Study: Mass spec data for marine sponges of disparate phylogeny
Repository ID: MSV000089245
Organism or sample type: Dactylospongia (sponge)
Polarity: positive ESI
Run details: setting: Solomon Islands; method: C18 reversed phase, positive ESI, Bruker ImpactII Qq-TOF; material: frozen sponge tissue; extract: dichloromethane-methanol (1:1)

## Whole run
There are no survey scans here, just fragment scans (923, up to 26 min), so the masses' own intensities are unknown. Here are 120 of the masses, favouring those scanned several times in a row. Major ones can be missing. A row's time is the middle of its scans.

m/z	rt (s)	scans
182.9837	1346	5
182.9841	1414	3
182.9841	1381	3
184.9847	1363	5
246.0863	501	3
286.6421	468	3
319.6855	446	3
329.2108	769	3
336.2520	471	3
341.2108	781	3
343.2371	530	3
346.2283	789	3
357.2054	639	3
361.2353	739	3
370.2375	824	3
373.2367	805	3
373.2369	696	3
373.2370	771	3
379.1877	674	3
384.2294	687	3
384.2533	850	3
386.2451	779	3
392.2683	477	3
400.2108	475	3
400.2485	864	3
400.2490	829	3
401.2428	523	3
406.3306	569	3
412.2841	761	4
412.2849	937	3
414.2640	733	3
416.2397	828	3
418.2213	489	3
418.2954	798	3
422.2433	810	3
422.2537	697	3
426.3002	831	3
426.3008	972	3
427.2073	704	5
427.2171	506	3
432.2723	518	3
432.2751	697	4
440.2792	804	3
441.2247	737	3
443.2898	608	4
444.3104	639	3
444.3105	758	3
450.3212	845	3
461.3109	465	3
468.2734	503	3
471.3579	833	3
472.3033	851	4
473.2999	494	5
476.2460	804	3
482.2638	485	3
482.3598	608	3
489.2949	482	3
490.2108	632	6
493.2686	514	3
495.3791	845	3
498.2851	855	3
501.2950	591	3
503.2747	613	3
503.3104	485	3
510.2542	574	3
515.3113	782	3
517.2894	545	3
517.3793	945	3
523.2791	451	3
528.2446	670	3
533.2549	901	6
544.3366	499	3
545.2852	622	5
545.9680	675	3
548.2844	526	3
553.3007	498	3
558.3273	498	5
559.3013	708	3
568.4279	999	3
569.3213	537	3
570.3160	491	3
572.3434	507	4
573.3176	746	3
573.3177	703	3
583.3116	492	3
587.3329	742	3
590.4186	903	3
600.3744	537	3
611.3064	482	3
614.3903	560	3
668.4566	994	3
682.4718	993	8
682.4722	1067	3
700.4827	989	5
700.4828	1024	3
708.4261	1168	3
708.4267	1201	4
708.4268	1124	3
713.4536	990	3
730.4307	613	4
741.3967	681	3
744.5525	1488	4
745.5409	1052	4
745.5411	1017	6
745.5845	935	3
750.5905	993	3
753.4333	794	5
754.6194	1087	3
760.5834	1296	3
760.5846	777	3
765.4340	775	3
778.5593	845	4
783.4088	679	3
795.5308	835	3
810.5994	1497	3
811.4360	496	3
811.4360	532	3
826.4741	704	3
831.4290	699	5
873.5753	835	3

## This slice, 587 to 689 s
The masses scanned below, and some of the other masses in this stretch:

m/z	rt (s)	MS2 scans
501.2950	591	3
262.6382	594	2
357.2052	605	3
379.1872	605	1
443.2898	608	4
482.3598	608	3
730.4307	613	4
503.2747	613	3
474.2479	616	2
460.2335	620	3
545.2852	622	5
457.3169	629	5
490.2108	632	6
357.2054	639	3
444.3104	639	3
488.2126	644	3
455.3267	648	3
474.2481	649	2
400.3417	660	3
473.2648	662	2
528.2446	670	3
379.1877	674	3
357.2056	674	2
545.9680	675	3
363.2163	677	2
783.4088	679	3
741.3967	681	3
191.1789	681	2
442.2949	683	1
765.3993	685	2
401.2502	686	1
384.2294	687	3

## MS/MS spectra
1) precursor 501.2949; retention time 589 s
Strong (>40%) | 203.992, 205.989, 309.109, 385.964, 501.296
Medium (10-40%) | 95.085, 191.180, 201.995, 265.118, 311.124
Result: Tentative composition C24H47NaO7P+. This ion alone may not settle the call.

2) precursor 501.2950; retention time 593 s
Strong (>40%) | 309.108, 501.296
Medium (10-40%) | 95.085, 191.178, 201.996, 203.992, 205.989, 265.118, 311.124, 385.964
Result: The ion is C24H47NaO7P+. This ion alone may not settle the call. Confidence 0.92.
Annotated peaks: 95.085 C7H11+; 501.296 C24H47NaO7P+ precursor

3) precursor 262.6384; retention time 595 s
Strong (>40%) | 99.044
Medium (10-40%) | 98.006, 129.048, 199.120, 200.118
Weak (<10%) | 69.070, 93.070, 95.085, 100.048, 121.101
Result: No confident formula. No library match.

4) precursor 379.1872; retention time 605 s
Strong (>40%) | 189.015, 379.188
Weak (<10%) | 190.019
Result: Tentative composition C22H28NaO4+. Confidence 0.57.
Annotated peaks: 189.015 C8H6NaO4+; 379.188 C22H28NaO4+ precursor

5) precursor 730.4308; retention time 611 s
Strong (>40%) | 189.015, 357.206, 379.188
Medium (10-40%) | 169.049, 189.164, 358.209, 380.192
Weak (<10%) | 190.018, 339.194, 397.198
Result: Tentative composition C44H60NO8+. This ion alone may not settle the call. Confidence 0.86.
Annotated peaks: 169.049 C8H9O4+; 189.164 C14H21+; 339.194 C22H27O3+; 357.206 C22H29O4+; 379.188 C24H27O4+

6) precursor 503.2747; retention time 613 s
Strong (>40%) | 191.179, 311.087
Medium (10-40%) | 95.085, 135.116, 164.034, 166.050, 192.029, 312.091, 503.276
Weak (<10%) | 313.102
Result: C27H39N2O7+; most likely C27H38N2O7 as [M+H]+. No structure assigned. Confidence 0.84. Class: Prenol lipids.
Annotated peaks: 95.085 C7H11+; 164.034 C8H6NO3+; 166.050 C8H8NO3+; 192.029 C9H6NO4+; 311.087 C13H15N2O7+; 313.102 C13H17N2O7+; 503.276 C27H39N2O7+ precursor

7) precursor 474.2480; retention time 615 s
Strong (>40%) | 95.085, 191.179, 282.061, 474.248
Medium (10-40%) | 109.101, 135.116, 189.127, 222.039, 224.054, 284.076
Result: By mass alone: 109.101 C8H13+, 95.085 C7H11+. Tentative formulas, best first: C26H36NO7+, score 0.43. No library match.

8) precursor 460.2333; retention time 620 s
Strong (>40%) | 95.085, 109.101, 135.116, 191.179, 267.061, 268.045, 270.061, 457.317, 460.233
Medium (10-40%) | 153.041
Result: By mass alone: 109.101 C8H13+, 95.085 C7H11+. No confident formula. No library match.

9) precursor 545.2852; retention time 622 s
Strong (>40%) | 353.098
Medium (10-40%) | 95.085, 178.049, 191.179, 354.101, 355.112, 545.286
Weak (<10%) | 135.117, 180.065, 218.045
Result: By mass alone: 95.085 C7H11+. No confident formula. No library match.

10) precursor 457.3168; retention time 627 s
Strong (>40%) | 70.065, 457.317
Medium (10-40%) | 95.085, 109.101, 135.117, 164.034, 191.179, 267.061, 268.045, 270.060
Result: By mass alone: 109.101 C8H13+, 95.085 C7H11+, 70.065 C4H8N+. No confident formula. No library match.

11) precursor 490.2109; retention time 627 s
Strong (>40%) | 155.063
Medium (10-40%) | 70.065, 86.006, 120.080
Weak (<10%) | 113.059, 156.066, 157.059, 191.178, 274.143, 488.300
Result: By mass alone: 120.080 C8H10N+, 70.065 C4H8N+. No confident formula. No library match.

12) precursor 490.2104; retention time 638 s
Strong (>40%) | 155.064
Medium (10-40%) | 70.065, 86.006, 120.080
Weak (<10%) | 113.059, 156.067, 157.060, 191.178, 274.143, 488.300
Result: By mass alone: 120.080 C8H10N+, 70.065 C4H8N+. No confident formula. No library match.

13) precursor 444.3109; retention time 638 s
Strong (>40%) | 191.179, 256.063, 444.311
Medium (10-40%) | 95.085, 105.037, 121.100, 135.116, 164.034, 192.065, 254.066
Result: By mass alone: 95.085 C7H11+. No confident formula. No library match.

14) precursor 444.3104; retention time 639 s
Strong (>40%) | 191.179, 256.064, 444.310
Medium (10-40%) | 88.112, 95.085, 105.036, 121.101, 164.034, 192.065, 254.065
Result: By mass alone: 95.085 C7H11+, 88.112 C5H14N+. No confident formula. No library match.

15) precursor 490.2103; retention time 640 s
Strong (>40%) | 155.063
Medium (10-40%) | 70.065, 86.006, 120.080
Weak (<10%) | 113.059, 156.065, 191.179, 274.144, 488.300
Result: Tentative composition C26H35ClN3O2S+. The selected precursor is its M+2 isotope peak. Confidence 0.55.

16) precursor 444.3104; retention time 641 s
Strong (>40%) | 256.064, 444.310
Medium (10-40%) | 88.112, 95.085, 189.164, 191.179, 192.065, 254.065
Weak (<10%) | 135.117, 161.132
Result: By mass alone: 161.132 C12H17+, 95.085 C7H11+, 88.112 C5H14N+. No confident formula. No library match.

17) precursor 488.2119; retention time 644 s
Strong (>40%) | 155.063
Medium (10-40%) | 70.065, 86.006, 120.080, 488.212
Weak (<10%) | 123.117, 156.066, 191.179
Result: Tentative composition C26H35ClN3O2S+. Confidence 0.83. Class: Carboxylic acids and derivatives.
Annotated peaks: 70.065 C4H8N+; 86.006 C3H4NS+; 120.080 C8H10N+; 123.117 C9H15+; 488.212 C26H35ClN3O2S+ precursor

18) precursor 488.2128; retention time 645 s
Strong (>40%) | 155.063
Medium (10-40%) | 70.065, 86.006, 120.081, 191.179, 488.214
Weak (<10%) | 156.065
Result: Tentative composition C26H35ClN3O2S+. Confidence 0.83. Class: Carboxylic acids and derivatives.
Annotated peaks: 70.065 C4H8N+; 86.006 C3H4NS+; 120.081 C8H10N+; 488.214 C26H35ClN3O2S+ precursor

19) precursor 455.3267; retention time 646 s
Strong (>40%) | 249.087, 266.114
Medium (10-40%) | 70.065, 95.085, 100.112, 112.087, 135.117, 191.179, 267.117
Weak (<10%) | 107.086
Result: By mass alone: 107.086 C8H11+, 100.112 C6H14N+, 95.085 C7H11+, 70.065 C4H8N+. No confident formula. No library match.

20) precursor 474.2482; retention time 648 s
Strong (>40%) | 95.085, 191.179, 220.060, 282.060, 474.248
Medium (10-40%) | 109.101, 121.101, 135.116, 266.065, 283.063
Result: By mass alone: 109.101 C8H13+, 95.085 C7H11+. Tentative formulas, best first: C26H36NO7+, score 0.41. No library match.

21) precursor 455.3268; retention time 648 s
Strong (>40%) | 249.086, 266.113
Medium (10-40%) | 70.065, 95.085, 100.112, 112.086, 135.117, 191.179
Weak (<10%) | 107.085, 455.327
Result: By mass alone: 107.085 C8H11+, 100.112 C6H14N+, 95.085 C7H11+, 70.065 C4H8N+. No confident formula. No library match.

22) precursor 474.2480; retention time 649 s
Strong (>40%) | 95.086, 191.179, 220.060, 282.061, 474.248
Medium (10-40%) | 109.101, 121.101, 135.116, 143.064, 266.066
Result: By mass alone: 109.101 C8H13+, 95.086 C7H11+. Tentative formulas, best first: C26H36NO7+, score 0.39. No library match.

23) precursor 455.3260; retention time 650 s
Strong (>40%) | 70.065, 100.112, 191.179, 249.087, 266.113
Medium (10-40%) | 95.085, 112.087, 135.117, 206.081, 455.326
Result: By mass alone: 100.112 C6H14N+, 95.085 C7H11+, 70.065 C4H8N+. No confident formula. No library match.

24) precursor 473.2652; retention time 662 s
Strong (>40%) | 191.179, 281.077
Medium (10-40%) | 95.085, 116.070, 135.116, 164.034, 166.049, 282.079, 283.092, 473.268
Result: C26H37N2O6+; most likely C26H36N2O6 as [M+H]+. No structure assigned. Confidence 0.84.
Annotated peaks: 95.085 C7H11+; 116.070 C5H10NO2+; 164.034 C8H6NO3+; 166.049 C8H8NO3+; 281.077 C12H13N2O6+; 283.092 C12H15N2O6+; 473.268 C26H37N2O6+ precursor

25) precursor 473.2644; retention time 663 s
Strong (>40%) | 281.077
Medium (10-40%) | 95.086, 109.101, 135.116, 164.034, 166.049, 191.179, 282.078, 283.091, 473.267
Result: C26H37N2O6+; most likely C26H36N2O6 as [M+H]+. No structure assigned. Confidence 0.84.
Annotated peaks: 95.086 C7H11+; 109.101 C8H13+; 164.034 C8H6NO3+; 166.049 C8H8NO3+; 281.077 C12H13N2O6+; 283.091 C12H15N2O6+; 473.267 C26H37N2O6+ precursor

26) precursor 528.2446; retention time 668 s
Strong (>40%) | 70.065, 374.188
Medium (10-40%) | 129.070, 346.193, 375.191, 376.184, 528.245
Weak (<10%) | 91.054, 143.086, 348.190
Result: By mass alone: 143.086 C11H11+, 129.070 C10H9+, 91.054 C7H7+, 70.065 C4H8N+. No confident formula. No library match.

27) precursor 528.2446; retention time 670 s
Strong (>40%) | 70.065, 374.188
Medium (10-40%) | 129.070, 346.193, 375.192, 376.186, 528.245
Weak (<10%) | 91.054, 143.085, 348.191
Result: By mass alone: 143.085 C11H11+, 129.070 C10H9+, 91.054 C7H7+, 70.065 C4H8N+. No confident formula. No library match.

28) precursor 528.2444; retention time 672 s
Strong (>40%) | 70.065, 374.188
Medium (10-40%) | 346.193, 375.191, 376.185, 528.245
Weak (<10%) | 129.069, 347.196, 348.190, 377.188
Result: By mass alone: 70.065 C4H8N+. No confident formula. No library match.

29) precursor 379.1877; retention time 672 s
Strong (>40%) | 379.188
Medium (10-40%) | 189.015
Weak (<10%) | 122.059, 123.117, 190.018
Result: C22H28NaO4+; most likely C22H28O4 as [M+Na]+. No structure assigned. This ion alone may not settle the call. Confidence 0.74.
Annotated peaks: 123.117 C9H15+; 189.015 C8H6NaO4+; 379.188 C22H28NaO4+ precursor

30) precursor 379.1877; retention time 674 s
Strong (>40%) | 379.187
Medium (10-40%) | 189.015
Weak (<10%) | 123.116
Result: Tentative composition C22H28NaO4+. Confidence 0.57.
Annotated peaks: 123.116 C9H15+; 189.015 C8H6NaO4+; 379.187 C22H28NaO4+ precursor

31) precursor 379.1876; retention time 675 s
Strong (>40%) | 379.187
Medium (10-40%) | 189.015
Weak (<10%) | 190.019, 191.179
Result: C22H28NaO4+; most likely C22H28O4 as [M+Na]+. No structure assigned. This ion alone may not settle the call. Confidence 0.74.
Annotated peaks: 189.015 C8H6NaO4+; 379.187 C22H28NaO4+ precursor

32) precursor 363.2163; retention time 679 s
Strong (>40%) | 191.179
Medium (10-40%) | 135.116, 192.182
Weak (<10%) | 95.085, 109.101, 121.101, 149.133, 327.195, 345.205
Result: C21H31O5+; most likely C21H30O5 as [M+H]+. No structure assigned. Confidence 0.94.
Annotated peaks: 95.085 C7H11+; 109.101 C8H13+; 149.133 C11H17+; 327.195 C21H27O3+ loss of 2 H2O; 345.205 C21H29O4+ loss of H2O

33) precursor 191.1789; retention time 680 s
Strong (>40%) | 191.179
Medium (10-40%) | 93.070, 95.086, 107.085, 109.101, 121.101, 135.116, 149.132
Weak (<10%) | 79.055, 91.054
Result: The ion is C14H23+. Confidence 1.00.
Annotated peaks: 79.055 C6H7+; 91.054 C7H7+; 93.070 C7H9+ loss of C7H14; 95.086 C7H11+ loss of C7H12; 107.085 C8H11+ loss of C6H12; 109.101 C8H13+ loss of C6H10; 149.132 C11H17+ loss of C3H6

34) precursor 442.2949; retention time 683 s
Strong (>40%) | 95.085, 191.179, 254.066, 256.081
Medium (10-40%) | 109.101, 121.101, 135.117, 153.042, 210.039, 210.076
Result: Tentative composition C27H40NO4+. This ion alone may not settle the call. Confidence 0.60.
Annotated peaks: 95.085 C7H11+; 109.101 C8H13+; 210.076 C10H12NO4+

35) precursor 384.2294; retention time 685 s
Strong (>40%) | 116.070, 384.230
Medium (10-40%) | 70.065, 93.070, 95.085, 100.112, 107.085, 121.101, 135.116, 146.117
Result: By mass alone: 116.070 C5H10NO2+, 100.112 C6H14N+, 95.085 C7H11+, 93.070 C7H9+, 70.065 C4H8N+. No confident formula. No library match.

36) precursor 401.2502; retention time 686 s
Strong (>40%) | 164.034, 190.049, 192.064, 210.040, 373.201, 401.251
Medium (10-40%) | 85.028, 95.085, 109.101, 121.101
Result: By mass alone: 109.101 C8H13+, 95.085 C7H11+, 85.028 C4H5O2+. No confident formula. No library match.

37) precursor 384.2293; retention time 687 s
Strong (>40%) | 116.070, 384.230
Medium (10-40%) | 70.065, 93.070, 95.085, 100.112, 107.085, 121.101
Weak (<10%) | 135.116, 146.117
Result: By mass alone: 116.070 C5H10NO2+, 100.112 C6H14N+, 95.085 C7H11+, 93.070 C7H9+, 70.065 C4H8N+. Tentative formulas, best first: C20H35NO4P+, score 0.19; C22H30N3O3+, score 0.08. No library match.

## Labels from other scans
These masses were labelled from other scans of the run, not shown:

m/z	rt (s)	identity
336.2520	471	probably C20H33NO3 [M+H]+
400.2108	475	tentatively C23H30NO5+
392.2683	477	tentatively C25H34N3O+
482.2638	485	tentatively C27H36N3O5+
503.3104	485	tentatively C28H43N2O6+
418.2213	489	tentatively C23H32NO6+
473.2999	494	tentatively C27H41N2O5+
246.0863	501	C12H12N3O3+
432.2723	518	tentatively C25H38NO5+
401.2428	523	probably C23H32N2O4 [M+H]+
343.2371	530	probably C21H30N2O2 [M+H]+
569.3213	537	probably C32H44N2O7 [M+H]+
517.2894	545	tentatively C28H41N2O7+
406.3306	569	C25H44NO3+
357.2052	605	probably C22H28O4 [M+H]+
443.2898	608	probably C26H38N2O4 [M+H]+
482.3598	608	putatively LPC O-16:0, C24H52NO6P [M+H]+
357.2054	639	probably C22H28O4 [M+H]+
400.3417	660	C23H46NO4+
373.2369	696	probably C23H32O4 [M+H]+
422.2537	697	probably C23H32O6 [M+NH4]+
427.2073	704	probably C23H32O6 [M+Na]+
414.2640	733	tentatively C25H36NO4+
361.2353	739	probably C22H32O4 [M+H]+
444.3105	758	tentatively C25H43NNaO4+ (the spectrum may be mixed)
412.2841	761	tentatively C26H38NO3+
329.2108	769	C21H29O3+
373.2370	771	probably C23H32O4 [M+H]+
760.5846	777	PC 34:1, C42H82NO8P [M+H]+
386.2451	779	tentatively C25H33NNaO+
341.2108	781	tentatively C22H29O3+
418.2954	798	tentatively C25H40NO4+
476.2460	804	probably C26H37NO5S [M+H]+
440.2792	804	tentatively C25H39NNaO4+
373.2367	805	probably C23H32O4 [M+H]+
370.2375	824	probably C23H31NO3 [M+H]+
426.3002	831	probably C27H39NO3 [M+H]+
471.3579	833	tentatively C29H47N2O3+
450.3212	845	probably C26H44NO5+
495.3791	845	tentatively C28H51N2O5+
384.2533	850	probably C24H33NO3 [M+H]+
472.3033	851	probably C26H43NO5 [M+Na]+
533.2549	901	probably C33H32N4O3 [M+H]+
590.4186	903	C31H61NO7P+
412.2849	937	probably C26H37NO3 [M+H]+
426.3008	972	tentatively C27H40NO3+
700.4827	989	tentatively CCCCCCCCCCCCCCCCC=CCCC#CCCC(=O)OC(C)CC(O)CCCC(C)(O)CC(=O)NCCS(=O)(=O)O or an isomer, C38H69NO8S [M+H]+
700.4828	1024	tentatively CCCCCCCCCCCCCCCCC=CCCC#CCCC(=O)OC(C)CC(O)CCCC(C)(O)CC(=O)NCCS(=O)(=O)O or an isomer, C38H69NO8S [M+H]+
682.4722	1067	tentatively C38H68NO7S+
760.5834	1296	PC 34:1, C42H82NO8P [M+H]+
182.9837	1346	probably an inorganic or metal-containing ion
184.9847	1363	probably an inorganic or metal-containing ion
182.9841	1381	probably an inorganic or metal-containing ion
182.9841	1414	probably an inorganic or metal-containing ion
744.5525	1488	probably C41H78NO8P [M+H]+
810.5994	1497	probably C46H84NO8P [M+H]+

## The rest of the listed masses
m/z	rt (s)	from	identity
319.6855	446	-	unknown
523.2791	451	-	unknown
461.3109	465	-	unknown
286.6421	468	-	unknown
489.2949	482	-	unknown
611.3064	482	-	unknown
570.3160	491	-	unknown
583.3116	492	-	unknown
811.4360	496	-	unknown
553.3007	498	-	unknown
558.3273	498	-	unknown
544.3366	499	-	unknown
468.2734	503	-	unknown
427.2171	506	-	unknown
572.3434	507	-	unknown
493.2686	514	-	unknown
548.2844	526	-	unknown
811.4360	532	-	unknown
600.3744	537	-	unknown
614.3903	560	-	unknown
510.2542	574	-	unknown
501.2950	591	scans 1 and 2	tentatively C24H47NaO7P+
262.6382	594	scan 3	unknown
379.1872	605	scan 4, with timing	probably [M+Na]+ of the molecule that gives 357.2052 (C22H28O4)
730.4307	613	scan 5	tentatively C44H60NO8+
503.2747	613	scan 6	probably C27H38N2O7 [M+H]+
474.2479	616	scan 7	unknown
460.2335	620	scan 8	unknown
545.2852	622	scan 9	unknown
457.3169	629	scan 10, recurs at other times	unknown (perhaps background, or a peak's tail)
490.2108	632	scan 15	perhaps an isotope peak of C26H35ClN3O2S+
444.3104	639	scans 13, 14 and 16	unknown
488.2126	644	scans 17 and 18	tentatively C26H35ClN3O2S+
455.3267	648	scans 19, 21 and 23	unknown
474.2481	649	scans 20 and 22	unknown
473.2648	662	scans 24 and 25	probably C26H36N2O6 [M+H]+
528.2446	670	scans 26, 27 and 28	unknown
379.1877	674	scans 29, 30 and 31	probably C22H28O4 [M+Na]+
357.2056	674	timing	probably [M+H]+ of the molecule that gives 379.1877 (C22H28O4)
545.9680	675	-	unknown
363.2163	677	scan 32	probably C21H30O5 [M+H]+
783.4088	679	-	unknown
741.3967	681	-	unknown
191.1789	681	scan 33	C14H23+
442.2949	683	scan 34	tentatively C27H40NO4+
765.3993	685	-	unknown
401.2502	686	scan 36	unknown
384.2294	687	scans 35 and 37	unknown
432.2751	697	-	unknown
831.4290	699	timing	probably [2M+Na]+ of the molecule that gives 422.2537 (C23H32O6)
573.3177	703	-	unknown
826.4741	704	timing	probably [2M+NH4]+ of the molecule that gives 427.2073 (C23H32O6)
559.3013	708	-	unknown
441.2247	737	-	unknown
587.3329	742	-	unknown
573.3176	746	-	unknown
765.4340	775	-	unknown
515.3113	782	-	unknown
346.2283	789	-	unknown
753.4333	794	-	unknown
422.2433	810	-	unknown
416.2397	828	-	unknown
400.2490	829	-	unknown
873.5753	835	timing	probably [2M+Na]+ of the molecule that gives 426.3002 (C27H39NO3)
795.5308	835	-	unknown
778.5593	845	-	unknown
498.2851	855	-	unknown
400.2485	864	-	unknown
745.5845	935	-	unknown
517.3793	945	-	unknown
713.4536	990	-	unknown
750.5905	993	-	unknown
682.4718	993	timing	probably [M+H-H2O]+ of the molecule that gives 700.4827 (C38H69NO8S)
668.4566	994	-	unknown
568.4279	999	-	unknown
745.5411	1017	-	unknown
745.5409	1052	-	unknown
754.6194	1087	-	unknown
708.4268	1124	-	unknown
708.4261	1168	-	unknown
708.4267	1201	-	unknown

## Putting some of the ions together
- At 605 s, 2 masses probably come from one molecule, C22H28O4: 357.2052 [M+H]+ and 379.1872 [M+Na]+.
- At 674 s, 2 masses probably come from one molecule, C22H28O4: 379.1877 [M+Na]+ and 357.2056 [M+H]+.
- At 697 s, 2 masses probably come from one molecule, C23H32O6: 422.2537 [M+NH4]+ and 831.4290 [2M+Na]+.
- At 704 s, 2 masses probably come from one molecule, C23H32O6: 427.2073 [M+Na]+ and 826.4741 [2M+NH4]+.
- At 831 s, 2 masses probably come from one molecule, C27H39NO3: 426.3002 [M+H]+ and 873.5753 [2M+Na]+.
- At 989 s, 2 masses probably come from one molecule, tentatively CCCCCCCCCCCCCCCCC=CCCC#CCCC(=O)OC(C)CC(O)CCCC(C)(O)CC(=O)NCCS(=O)(=O)O or an isomer (C38H69NO8S): 700.4827 [M+H]+ and 682.4718 [M+H-H2O]+.